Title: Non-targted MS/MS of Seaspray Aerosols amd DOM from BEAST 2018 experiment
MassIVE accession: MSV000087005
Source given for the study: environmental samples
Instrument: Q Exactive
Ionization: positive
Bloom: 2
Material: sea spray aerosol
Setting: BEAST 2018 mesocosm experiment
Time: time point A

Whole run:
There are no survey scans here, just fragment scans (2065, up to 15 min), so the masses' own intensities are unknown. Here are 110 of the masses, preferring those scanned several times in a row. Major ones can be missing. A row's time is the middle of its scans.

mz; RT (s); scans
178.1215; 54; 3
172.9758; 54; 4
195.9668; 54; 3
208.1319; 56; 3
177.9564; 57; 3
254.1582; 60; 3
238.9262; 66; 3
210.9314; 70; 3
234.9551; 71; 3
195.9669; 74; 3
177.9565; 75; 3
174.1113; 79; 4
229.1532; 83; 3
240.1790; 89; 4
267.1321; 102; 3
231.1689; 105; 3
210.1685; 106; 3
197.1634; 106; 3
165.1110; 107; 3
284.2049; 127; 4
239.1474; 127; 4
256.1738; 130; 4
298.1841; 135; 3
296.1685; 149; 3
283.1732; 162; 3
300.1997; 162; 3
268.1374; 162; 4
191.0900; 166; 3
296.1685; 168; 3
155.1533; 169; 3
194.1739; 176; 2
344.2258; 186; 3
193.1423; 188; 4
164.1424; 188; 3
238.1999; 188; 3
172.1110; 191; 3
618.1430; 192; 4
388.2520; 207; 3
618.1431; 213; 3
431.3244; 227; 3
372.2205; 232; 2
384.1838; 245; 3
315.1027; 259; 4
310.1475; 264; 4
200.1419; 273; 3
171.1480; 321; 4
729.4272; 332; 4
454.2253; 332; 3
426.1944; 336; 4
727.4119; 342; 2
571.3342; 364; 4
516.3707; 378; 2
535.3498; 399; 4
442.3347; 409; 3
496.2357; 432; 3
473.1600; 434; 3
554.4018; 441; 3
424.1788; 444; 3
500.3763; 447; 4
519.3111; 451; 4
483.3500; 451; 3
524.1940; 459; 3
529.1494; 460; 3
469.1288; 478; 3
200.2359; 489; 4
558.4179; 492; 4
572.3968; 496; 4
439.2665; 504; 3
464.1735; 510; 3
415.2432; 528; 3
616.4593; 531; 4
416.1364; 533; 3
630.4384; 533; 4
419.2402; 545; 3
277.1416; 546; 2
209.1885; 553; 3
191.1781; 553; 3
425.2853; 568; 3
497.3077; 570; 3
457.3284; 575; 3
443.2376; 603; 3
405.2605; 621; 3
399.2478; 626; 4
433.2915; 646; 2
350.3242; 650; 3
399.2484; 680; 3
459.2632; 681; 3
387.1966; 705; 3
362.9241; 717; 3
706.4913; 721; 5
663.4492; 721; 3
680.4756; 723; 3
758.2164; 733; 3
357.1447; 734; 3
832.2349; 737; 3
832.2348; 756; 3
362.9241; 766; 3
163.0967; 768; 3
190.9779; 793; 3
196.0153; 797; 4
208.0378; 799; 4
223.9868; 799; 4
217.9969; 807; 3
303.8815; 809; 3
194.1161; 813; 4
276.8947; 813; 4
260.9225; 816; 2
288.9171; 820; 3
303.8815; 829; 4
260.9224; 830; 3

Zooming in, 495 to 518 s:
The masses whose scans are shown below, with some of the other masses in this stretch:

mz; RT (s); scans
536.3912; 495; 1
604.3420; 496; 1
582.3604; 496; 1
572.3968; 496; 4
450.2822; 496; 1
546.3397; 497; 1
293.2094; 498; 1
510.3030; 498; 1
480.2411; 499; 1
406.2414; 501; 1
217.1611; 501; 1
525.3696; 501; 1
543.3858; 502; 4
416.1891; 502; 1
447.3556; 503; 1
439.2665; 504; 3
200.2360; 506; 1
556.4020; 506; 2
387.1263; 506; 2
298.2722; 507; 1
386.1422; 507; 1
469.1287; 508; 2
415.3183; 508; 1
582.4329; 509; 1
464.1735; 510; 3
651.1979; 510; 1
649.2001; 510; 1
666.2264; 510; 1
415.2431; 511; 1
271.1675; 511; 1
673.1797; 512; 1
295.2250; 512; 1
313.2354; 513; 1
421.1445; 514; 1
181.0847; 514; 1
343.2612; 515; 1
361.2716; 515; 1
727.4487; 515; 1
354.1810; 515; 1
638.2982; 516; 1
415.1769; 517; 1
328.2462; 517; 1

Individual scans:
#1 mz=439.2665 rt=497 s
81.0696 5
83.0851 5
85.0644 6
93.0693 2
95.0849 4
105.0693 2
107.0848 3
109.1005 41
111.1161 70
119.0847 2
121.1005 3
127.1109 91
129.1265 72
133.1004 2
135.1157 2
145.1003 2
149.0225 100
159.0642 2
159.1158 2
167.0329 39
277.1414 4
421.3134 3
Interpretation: Likely formula C24H38O7 ([M+H]+, ion C24H39O7+).
Peak formulas, by exact mass: 81.0696 C6H9+; 83.0851 C6H11+; 85.0644 C5H9O+; 95.0849 C7H11+; 109.1005 C8H13+; 111.1161 C8H15+; 127.1109 C8H15O+; 129.1265 C8H17O+; 149.0225 C8H5O3+; 167.0329 C8H7O4+

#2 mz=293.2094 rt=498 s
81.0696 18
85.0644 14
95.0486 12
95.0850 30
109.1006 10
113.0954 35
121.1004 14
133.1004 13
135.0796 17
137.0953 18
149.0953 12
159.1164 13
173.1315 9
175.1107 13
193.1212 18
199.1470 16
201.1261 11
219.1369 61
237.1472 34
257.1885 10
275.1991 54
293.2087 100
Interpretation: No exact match. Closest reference: 7-methylidene-10-oxo-4-propan-2-ylundec-5-enoic acid, C=C(C=CC(CCC(=O)O)C(C)C)CCC(C)=O ([M+H-H2O]+ 235.1693), shifted by +58.0419 (+C3H6O). Ion formula C18H29O3+. The scaffold is a hypothesis.
Peak formulas, by exact mass: 81.0696 C6H9+; 85.0644 C5H9O+; 95.0486 C6H7O+; 95.0850 C7H11+; 109.1006 C8H13+; 113.0954 C7H13O+; 121.1004 C9H13+; 133.1004 C10H13+; 137.0953 C9H13O+; 149.0953 C10H13O+; 159.1164 C12H15+; 173.1315 C13H17+; 175.1107 C12H15O+; 199.1470 C15H19+; 219.1369 C14H19O2+ (C4H10O lost); 237.1472 C14H21O3+ (C4H8 lost); 257.1885 C18H25O+ (2 H2O lost); 275.1991 C18H27O2+ (H2O lost); 293.2087 C18H29O3+ precursor

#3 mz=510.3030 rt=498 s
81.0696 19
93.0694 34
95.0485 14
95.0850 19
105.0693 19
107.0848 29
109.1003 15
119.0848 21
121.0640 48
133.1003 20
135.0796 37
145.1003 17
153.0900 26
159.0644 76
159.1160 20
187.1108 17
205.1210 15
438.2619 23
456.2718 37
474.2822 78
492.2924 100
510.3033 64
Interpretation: Composition C27H44NO8+; not identified further.
Peak formulas, by exact mass: 81.0696 C6H9+; 93.0694 C7H9+; 95.0485 C6H7O+; 95.0850 C7H11+; 105.0693 C8H9+; 107.0848 C8H11+; 109.1003 C8H13+; 119.0848 C9H11+; 121.0640 C8H9O+; 133.1003 C10H13+; 135.0796 C9H11O+; 145.1003 C11H13+; 153.0900 C9H13O2+; 159.0644 C7H11O4+; 159.1160 C12H15+; 187.1108 C13H15O+; 205.1210 C13H17O2+; 438.2619 C27H36NO4+; 456.2718 C27H38NO5+ (3 H2O lost); 474.2822 C27H40NO6+ (2 H2O lost); 492.2924 C27H42NO7+ (H2O lost); 510.3033 C27H44NO8+ precursor

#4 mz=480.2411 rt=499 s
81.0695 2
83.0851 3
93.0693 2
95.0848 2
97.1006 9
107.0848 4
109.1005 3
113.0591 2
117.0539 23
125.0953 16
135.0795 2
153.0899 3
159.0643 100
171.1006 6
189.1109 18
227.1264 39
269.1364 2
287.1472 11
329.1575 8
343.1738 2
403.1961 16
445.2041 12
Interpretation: Likely formula C21H34O11 ([M+NH4]+, ion C21H38NO11+). Class: Glycerolipids.
Peak formulas, by exact mass: 97.1006 C7H13+; 107.0848 C8H11+; 117.0539 C5H9O3+; 125.0953 C8H13O+; 159.0643 C7H11O4+; 171.1006 C9H15O3+; 189.1109 C9H17O4+; 227.1264 C12H19O4+; 287.1472 C14H23O6+; 329.1575 C16H25O7+; 445.2041 C21H33O10+ (H2O + NH3 lost)

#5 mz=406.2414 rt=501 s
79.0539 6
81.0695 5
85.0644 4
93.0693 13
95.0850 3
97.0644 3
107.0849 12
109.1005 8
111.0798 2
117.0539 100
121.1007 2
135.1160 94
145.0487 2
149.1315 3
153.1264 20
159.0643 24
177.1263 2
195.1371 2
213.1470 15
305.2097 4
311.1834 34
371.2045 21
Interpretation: Ion formula probably C19H36NO8+.
Peak formulas, by exact mass: 79.0539 C6H7+; 81.0695 C6H9+; 93.0693 C7H9+; 107.0849 C8H11+; 109.1005 C8H13+; 117.0539 C5H9O3+; 135.1160 C10H15+; 153.1264 C10H17O+; 159.0643 C7H11O4+; 213.1470 C12H21O3+; 311.1834 C17H27O5+; 371.2045 C19H31O7+ (H2O + NH3 lost)

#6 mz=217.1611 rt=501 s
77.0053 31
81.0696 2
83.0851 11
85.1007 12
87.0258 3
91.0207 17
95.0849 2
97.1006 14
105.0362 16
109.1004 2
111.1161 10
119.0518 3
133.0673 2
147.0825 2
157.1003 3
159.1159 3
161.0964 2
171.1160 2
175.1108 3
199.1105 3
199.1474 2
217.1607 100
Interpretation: Likely formula C12H24OS ([M+H]+, ion C12H25OS+).
Peak formulas, by exact mass: 77.0053 C2H5OS+; 81.0696 C6H9+; 83.0851 C6H11+; 85.1007 C6H13+; 87.0258 C4H7S+; 91.0207 C3H7OS+; 95.0849 C7H11+; 97.1006 C7H13+; 105.0362 C4H9OS+; 109.1004 C8H13+; 111.1161 C8H15+; 119.0518 C5H11OS+ (C7H14 lost); 133.0673 C6H13OS+ (C6H12 lost); 147.0825 C7H15OS+ (C5H10 lost); 217.1607 C12H25OS+ precursor

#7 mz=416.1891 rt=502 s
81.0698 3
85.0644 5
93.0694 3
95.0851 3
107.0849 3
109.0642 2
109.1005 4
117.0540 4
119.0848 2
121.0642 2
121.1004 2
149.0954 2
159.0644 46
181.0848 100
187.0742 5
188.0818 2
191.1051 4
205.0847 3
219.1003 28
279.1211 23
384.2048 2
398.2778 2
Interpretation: Tentative formulas, best first: C19H30NO9+, score 0.82. Top candidate: [M+NH4]+ of C19H26O9. Under C19H30NO9+: assigned product ions: 279.1211 C15H19O5+, 219.1003 C13H15O3+, 191.1051 C12H15O2+, 187.0742 C12H11O2+, 181.0848 C10H13O3+, 159.0644 C7H11O4+, 117.0540 C5H9O3+, 85.0644 C5H9O+.

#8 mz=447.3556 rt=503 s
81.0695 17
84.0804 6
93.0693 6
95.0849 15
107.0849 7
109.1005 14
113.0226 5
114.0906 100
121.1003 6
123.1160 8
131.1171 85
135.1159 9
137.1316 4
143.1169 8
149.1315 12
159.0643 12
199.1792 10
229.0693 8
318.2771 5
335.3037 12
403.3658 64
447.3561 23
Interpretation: Likely formula C27H46N2O3 ([M+H]+, ion C27H47N2O3+). Class: Prenol lipids.
Peak formulas, by exact mass: 81.0695 C6H9+; 84.0804 C5H10N+; 93.0693 C7H9+; 95.0849 C7H11+; 107.0849 C8H11+; 109.1005 C8H13+; 113.0226 C5H5O3+; 114.0906 C6H12NO+; 121.1003 C9H13+; 123.1160 C9H15+; 131.1171 C6H15N2O+; 135.1159 C10H15+; 137.1316 C10H17+; 143.1169 C7H15N2O+; 149.1315 C11H17+; 199.1792 C11H23N2O+; 318.2771 C21H36NO+; 335.3037 C21H39N2O+; 403.3658 C26H47N2O+ (CO2 lost); 447.3561 C27H47N2O3+ precursor

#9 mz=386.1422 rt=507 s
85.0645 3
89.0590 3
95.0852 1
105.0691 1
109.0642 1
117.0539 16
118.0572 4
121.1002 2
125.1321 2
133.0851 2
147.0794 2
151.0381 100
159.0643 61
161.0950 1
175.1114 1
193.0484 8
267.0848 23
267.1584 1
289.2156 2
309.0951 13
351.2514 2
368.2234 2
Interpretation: Likely formula C17H20O9 ([M+NH4]+, ion C17H24NO9+).
Peak formulas, by exact mass: 117.0539 C5H9O3+; 151.0381 C8H7O3+; 159.0643 C7H11O4+; 193.0484 C10H9O4+; 267.0848 C13H15O6+; 309.0951 C15H17O7+ (C2H7NO2 lost)

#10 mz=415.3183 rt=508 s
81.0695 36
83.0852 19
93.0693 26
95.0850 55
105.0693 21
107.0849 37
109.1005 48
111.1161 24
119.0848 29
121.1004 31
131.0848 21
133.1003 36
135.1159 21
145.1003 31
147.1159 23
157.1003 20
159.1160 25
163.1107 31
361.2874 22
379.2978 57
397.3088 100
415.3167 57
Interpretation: Level 3: related to the [M+H-H2O]+ ion of cholestan-6-oxo-3,5-diol (LMST01010126), CC(C)CCCC(C)C1CCC2C3CC(=O)C4(O)CC(O)CCC4(C)C3CCC12C, with +O -H2 (+13.9793 Da). Ion formula C27H43O3+. The scaffold is a hypothesis.
Peak formulas, by exact mass: 81.0695 C6H9+; 83.0852 C6H11+; 93.0693 C7H9+; 95.0850 C7H11+; 105.0693 C8H9+; 107.0849 C8H11+; 109.1005 C8H13+; 111.1161 C8H15+; 119.0848 C9H11+; 121.1004 C9H13+; 131.0848 C10H11+; 133.1003 C10H13+; 135.1159 C10H15+; 145.1003 C11H13+; 147.1159 C11H15+; 157.1003 C12H13+; 159.1160 C12H15+; 163.1107 C11H15O+; 379.2978 C27H39O+ (2 H2O lost); 397.3088 C27H41O2+ (H2O lost); 415.3167 C27H43O3+ precursor

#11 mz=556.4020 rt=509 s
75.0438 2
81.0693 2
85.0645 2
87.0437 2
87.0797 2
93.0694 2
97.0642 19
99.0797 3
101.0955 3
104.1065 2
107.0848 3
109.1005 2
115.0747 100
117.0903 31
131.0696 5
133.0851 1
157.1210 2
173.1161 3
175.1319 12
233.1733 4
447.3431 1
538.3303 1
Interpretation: Likely formula C27H54O10 ([M+NH4]+, ion C27H58NO10+).
Peak formulas, by exact mass: 97.0642 C6H9O+; 115.0747 C6H11O2+; 117.0903 C6H13O2+; 131.0696 C6H11O3+; 175.1319 C9H19O3+

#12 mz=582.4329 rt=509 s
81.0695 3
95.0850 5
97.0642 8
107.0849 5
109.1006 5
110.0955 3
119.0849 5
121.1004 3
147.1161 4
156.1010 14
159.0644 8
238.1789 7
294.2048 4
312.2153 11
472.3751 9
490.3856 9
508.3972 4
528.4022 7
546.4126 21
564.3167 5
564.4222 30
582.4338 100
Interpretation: Composition C33H60NO7+; not identified further.
Peak formulas, by exact mass: 81.0695 C6H9+; 95.0850 C7H11+; 97.0642 C6H9O+; 107.0849 C8H11+; 109.1006 C8H13+; 110.0955 C7H12N+; 119.0849 C9H11+; 121.1004 C9H13+; 147.1161 C11H15+; 156.1010 C8H14NO2+; 159.0644 C7H11O4+; 238.1789 C14H24NO2+; 294.2048 C17H28NO3+; 312.2153 C17H30NO4+; 472.3751 C30H50NO3+; 490.3856 C30H52NO4+ (C3H8O3 lost); 508.3972 C30H54NO5+ (C3H6O2 lost); 528.4022 C33H54NO4+ (3 H2O lost); 546.4126 C33H56NO5+ (2 H2O lost); 564.4222 C33H58NO6+ (H2O lost); 582.4338 C33H60NO7+ precursor

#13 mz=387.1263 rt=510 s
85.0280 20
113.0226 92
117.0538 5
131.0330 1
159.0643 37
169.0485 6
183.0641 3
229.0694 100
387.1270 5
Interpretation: Ion formula probably C17H23O10+.
Peak formulas, by exact mass: 85.0280 C4H5O2+; 113.0226 C5H5O3+; 117.0538 C5H9O3+; 159.0643 C7H11O4+; 169.0485 C8H9O4+; 229.0694 C10H13O6+; 387.1270 C17H23O10+ precursor

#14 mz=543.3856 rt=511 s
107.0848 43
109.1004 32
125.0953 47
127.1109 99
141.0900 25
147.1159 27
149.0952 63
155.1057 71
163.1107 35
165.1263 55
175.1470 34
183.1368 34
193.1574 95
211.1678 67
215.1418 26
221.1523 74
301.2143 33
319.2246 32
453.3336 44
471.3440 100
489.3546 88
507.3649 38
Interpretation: Likely formula C30H54O8 ([M+H]+, ion C30H55O8+). Class: Prenol lipids.
Peak formulas, by exact mass: 107.0848 C8H11+; 109.1004 C8H13+; 125.0953 C8H13O+; 127.1109 C8H15O+; 141.0900 C8H13O2+; 147.1159 C11H15+; 149.0952 C10H13O+; 155.1057 C9H15O2+; 163.1107 C11H15O+; 165.1263 C11H17O+; 175.1470 C13H19+; 183.1368 C11H19O2+; 193.1574 C13H21O+; 211.1678 C13H23O2+; 215.1418 C15H19O+; 221.1523 C14H21O2+; 453.3336 C30H45O3+; 471.3440 C30H47O4+; 489.3546 C30H49O5+ (3 H2O lost); 507.3649 C30H51O6+ (2 H2O lost)

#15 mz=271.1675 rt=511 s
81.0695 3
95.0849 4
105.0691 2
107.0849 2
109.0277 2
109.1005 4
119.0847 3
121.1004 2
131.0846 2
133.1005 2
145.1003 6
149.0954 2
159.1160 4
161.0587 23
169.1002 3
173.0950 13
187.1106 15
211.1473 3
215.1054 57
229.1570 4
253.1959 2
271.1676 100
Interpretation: Composition C18H23O2+; not identified further.
Peak formulas, by exact mass: 81.0695 C6H9+; 95.0849 C7H11+; 105.0691 C8H9+; 107.0849 C8H11+; 109.0277 C6H5O2+; 109.1005 C8H13+; 119.0847 C9H11+; 145.1003 C11H13+; 159.1160 C12H15+; 161.0587 C10H9O2+; 169.1002 C13H13+; 173.0950 C12H13O+ (C6H10O lost); 187.1106 C13H15O+ (C5H8O lost); 211.1473 C16H19+ (C2H4O2 lost); 215.1054 C14H15O2+ (C4H8 lost); 229.1570 C16H21O+ (C2H2O lost); 271.1676 C18H23O2+ precursor

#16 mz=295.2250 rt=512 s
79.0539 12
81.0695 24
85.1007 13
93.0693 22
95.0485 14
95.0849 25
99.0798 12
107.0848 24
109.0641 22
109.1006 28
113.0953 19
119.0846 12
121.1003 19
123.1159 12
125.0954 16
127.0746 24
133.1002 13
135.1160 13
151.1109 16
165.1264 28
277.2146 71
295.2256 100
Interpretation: Composition C18H31O3+; not identified further.
Peak formulas, by exact mass: 79.0539 C6H7+; 81.0695 C6H9+; 85.1007 C6H13+; 93.0693 C7H9+; 95.0485 C6H7O+; 95.0849 C7H11+; 99.0798 C6H11O+; 107.0848 C8H11+; 109.0641 C7H9O+; 109.1006 C8H13+; 113.0953 C7H13O+; 119.0846 C9H11+; 121.1003 C9H13+; 123.1159 C9H15+; 125.0954 C8H13O+; 127.0746 C7H11O2+; 133.1002 C10H13+; 135.1160 C10H15+; 151.1109 C10H15O+; 165.1264 C11H17O+; 277.2146 C18H29O2+ (H2O lost); 295.2256 C18H31O3+ precursor

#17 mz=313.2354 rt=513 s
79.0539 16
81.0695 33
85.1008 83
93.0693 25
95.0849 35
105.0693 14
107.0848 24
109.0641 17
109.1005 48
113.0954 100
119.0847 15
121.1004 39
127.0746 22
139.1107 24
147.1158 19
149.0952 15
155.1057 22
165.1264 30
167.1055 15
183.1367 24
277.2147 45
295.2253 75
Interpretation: Composition C18H33O4+; not identified further.
Peak formulas, by exact mass: 79.0539 C6H7+; 81.0695 C6H9+; 85.1008 C6H13+; 93.0693 C7H9+; 95.0849 C7H11+; 105.0693 C8H9+; 107.0848 C8H11+; 109.0641 C7H9O+; 109.1005 C8H13+; 113.0954 C7H13O+; 119.0847 C9H11+; 121.1004 C9H13+; 127.0746 C7H11O2+; 139.1107 C9H15O+; 147.1158 C11H15+; 149.0952 C10H13O+; 155.1057 C9H15O2+; 165.1264 C11H17O+; 167.1055 C10H15O2+; 183.1367 C11H19O2+; 277.2147 C18H29O2+ (2 H2O lost); 295.2253 C18H31O3+ (H2O lost)

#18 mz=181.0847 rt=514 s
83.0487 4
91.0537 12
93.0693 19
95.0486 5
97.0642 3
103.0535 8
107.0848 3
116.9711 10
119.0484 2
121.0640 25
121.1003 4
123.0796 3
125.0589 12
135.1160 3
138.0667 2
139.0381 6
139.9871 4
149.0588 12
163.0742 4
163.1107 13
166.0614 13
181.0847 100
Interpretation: Composition C10H13O3+; not identified further.
Peak formulas, by exact mass: 83.0487 C5H7O+ (C5H6O2 lost); 91.0537 C7H7+ (C3H6O3 lost); 93.0693 C7H9+ (C3H4O3 lost); 95.0486 C6H7O+ (C4H6O2 lost); 97.0642 C6H9O+ (C4H4O2 lost); 103.0535 C8H7+ (C2H6O3 lost); 107.0848 C8H11+ (C2H2O3 lost); 119.0484 C8H7O+ (C2H6O2 lost); 121.0640 C8H9O+ (C2H4O2 lost); 123.0796 C8H11O+ (C2H2O2 lost); 125.0589 C7H9O2+ (C3H4O lost); 139.0381 C7H7O3+ (C3H6 lost); 149.0588 C9H9O2+ (CH4O lost); 163.0742 C10H11O2+ (H2O lost); 166.0614 C9H10O3+•; 181.0847 C10H13O3+ precursor

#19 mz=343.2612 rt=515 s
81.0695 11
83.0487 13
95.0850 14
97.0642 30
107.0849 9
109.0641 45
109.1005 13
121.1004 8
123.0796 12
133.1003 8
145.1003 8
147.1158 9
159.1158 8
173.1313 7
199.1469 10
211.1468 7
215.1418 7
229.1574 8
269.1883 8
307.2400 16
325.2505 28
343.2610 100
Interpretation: Composition C23H35O2+; not identified further. Class: Steroids and steroid derivatives.
Peak formulas, by exact mass: 81.0695 C6H9+; 83.0487 C5H7O+; 95.0850 C7H11+; 97.0642 C6H9O+; 107.0849 C8H11+; 109.0641 C7H9O+; 109.1005 C8H13+; 121.1004 C9H13+; 123.0796 C8H11O+; 133.1003 C10H13+; 145.1003 C11H13+; 147.1158 C11H15+; 159.1158 C12H15+; 173.1313 C13H17+; 199.1469 C15H19+; 211.1468 C16H19+; 215.1418 C15H19O+; 229.1574 C16H21O+; 269.1883 C19H25O+ (C4H10O lost); 307.2400 C23H31+ (2 H2O lost); 325.2505 C23H33O+ (H2O lost); 343.2610 C23H35O2+ precursor

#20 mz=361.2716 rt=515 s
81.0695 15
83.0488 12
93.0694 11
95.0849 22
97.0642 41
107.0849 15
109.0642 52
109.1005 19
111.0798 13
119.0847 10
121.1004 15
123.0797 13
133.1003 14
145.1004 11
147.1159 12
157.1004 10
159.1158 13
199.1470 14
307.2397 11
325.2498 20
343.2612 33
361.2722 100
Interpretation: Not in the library, but it fragments like 21-hydroxyprogesterone64-85-7 (CC12CCC(=O)C=C1CCC1C2CCC2(C)C(C(=O)CO)CCC12) offset by +30.0470 = +C2H6. Ion C23H37O3+, neutral C23H36O3. Treat the relationship as a lead only.
Peak formulas, by exact mass: 81.0695 C6H9+; 83.0488 C5H7O+; 93.0694 C7H9+; 95.0849 C7H11+; 97.0642 C6H9O+; 107.0849 C8H11+; 109.0642 C7H9O+; 109.1005 C8H13+; 111.0798 C7H11O+; 119.0847 C9H11+; 121.1004 C9H13+; 123.0797 C8H11O+; 133.1003 C10H13+; 145.1004 C11H13+; 147.1159 C11H15+; 157.1004 C12H13+; 159.1158 C12H15+; 199.1470 C15H19+; 361.2722 C23H37O3+ precursor

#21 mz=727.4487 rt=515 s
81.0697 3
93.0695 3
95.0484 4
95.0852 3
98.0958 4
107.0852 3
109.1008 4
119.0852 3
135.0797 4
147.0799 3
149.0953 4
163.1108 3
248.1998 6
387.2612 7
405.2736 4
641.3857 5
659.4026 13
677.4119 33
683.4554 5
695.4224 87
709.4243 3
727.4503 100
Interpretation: Losses from the precursor: CH4O to 695.4224. Fragments with one fitting formula: 95.0484 C6H7O+. Tentative formulas, best first: C41H63N2O9+, score 0.14.

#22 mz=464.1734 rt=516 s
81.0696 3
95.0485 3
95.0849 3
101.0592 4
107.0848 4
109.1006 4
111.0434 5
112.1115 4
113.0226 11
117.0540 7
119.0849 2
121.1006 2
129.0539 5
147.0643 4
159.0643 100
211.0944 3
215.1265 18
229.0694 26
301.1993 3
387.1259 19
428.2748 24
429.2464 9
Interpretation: Likely formula C19H26O12 ([M+NH4]+, ion C19H30NO12+).
Peak formulas, by exact mass: 111.0434 C6H7O2+; 113.0226 C5H5O3+; 117.0540 C5H9O3+; 129.0539 C6H9O3+; 159.0643 C7H11O4+; 215.1265 C11H19O4+; 229.0694 C10H13O6+; 387.1259 C17H23O10+ (C2H7NO2 lost)

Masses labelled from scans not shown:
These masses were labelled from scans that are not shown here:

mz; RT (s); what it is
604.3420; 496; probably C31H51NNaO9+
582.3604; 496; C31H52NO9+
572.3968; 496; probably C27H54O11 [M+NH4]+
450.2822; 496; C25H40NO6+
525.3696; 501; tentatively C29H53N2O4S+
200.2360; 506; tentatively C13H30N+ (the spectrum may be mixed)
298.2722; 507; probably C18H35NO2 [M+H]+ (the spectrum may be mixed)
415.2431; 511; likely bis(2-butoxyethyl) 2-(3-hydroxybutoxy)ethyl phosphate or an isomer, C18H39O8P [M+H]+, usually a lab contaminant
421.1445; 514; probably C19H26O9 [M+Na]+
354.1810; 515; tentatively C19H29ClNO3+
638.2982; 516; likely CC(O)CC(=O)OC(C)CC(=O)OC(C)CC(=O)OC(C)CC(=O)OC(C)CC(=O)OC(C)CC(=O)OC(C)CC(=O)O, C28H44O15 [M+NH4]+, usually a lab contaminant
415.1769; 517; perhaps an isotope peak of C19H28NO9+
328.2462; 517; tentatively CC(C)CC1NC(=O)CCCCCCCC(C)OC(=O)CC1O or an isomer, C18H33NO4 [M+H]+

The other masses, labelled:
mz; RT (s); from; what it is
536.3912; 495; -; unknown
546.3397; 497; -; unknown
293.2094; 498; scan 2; C18H29O3+
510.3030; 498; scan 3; C27H44NO8+
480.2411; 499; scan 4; probably C21H34O11 [M+NH4]+
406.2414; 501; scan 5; tentatively C19H36NO8+
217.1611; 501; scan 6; probably C12H24OS [M+H]+
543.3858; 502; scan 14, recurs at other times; probably C30H54O8 [M+H]+ (perhaps background, or a peak's tail)
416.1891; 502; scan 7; unknown
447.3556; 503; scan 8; probably C27H46N2O3 [M+H]+
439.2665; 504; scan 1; probably C24H38O7 [M+H]+
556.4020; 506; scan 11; probably C27H54O10 [M+NH4]+
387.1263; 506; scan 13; tentatively C17H23O10+
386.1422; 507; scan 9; probably C17H20O9 [M+NH4]+
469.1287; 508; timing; probably [M+Na]+ of the molecule that gives 464.1735 (C19H26O12)
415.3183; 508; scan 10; C27H43O3+
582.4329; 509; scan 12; C33H60NO7+
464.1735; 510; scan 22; probably C19H26O12 [M+NH4]+
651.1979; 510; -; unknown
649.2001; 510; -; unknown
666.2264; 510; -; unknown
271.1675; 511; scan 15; C18H23O2+
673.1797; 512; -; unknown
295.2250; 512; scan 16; C18H31O3+
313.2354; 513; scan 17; C18H33O4+
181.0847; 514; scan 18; C10H13O3+
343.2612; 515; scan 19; C23H35O2+
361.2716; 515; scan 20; C23H37O3+
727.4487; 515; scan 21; unknown

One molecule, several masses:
- At 510 s, 2 masses probably come from one molecule, C19H26O12: 464.1735 [M+NH4]+ and 469.1287 [M+Na]+.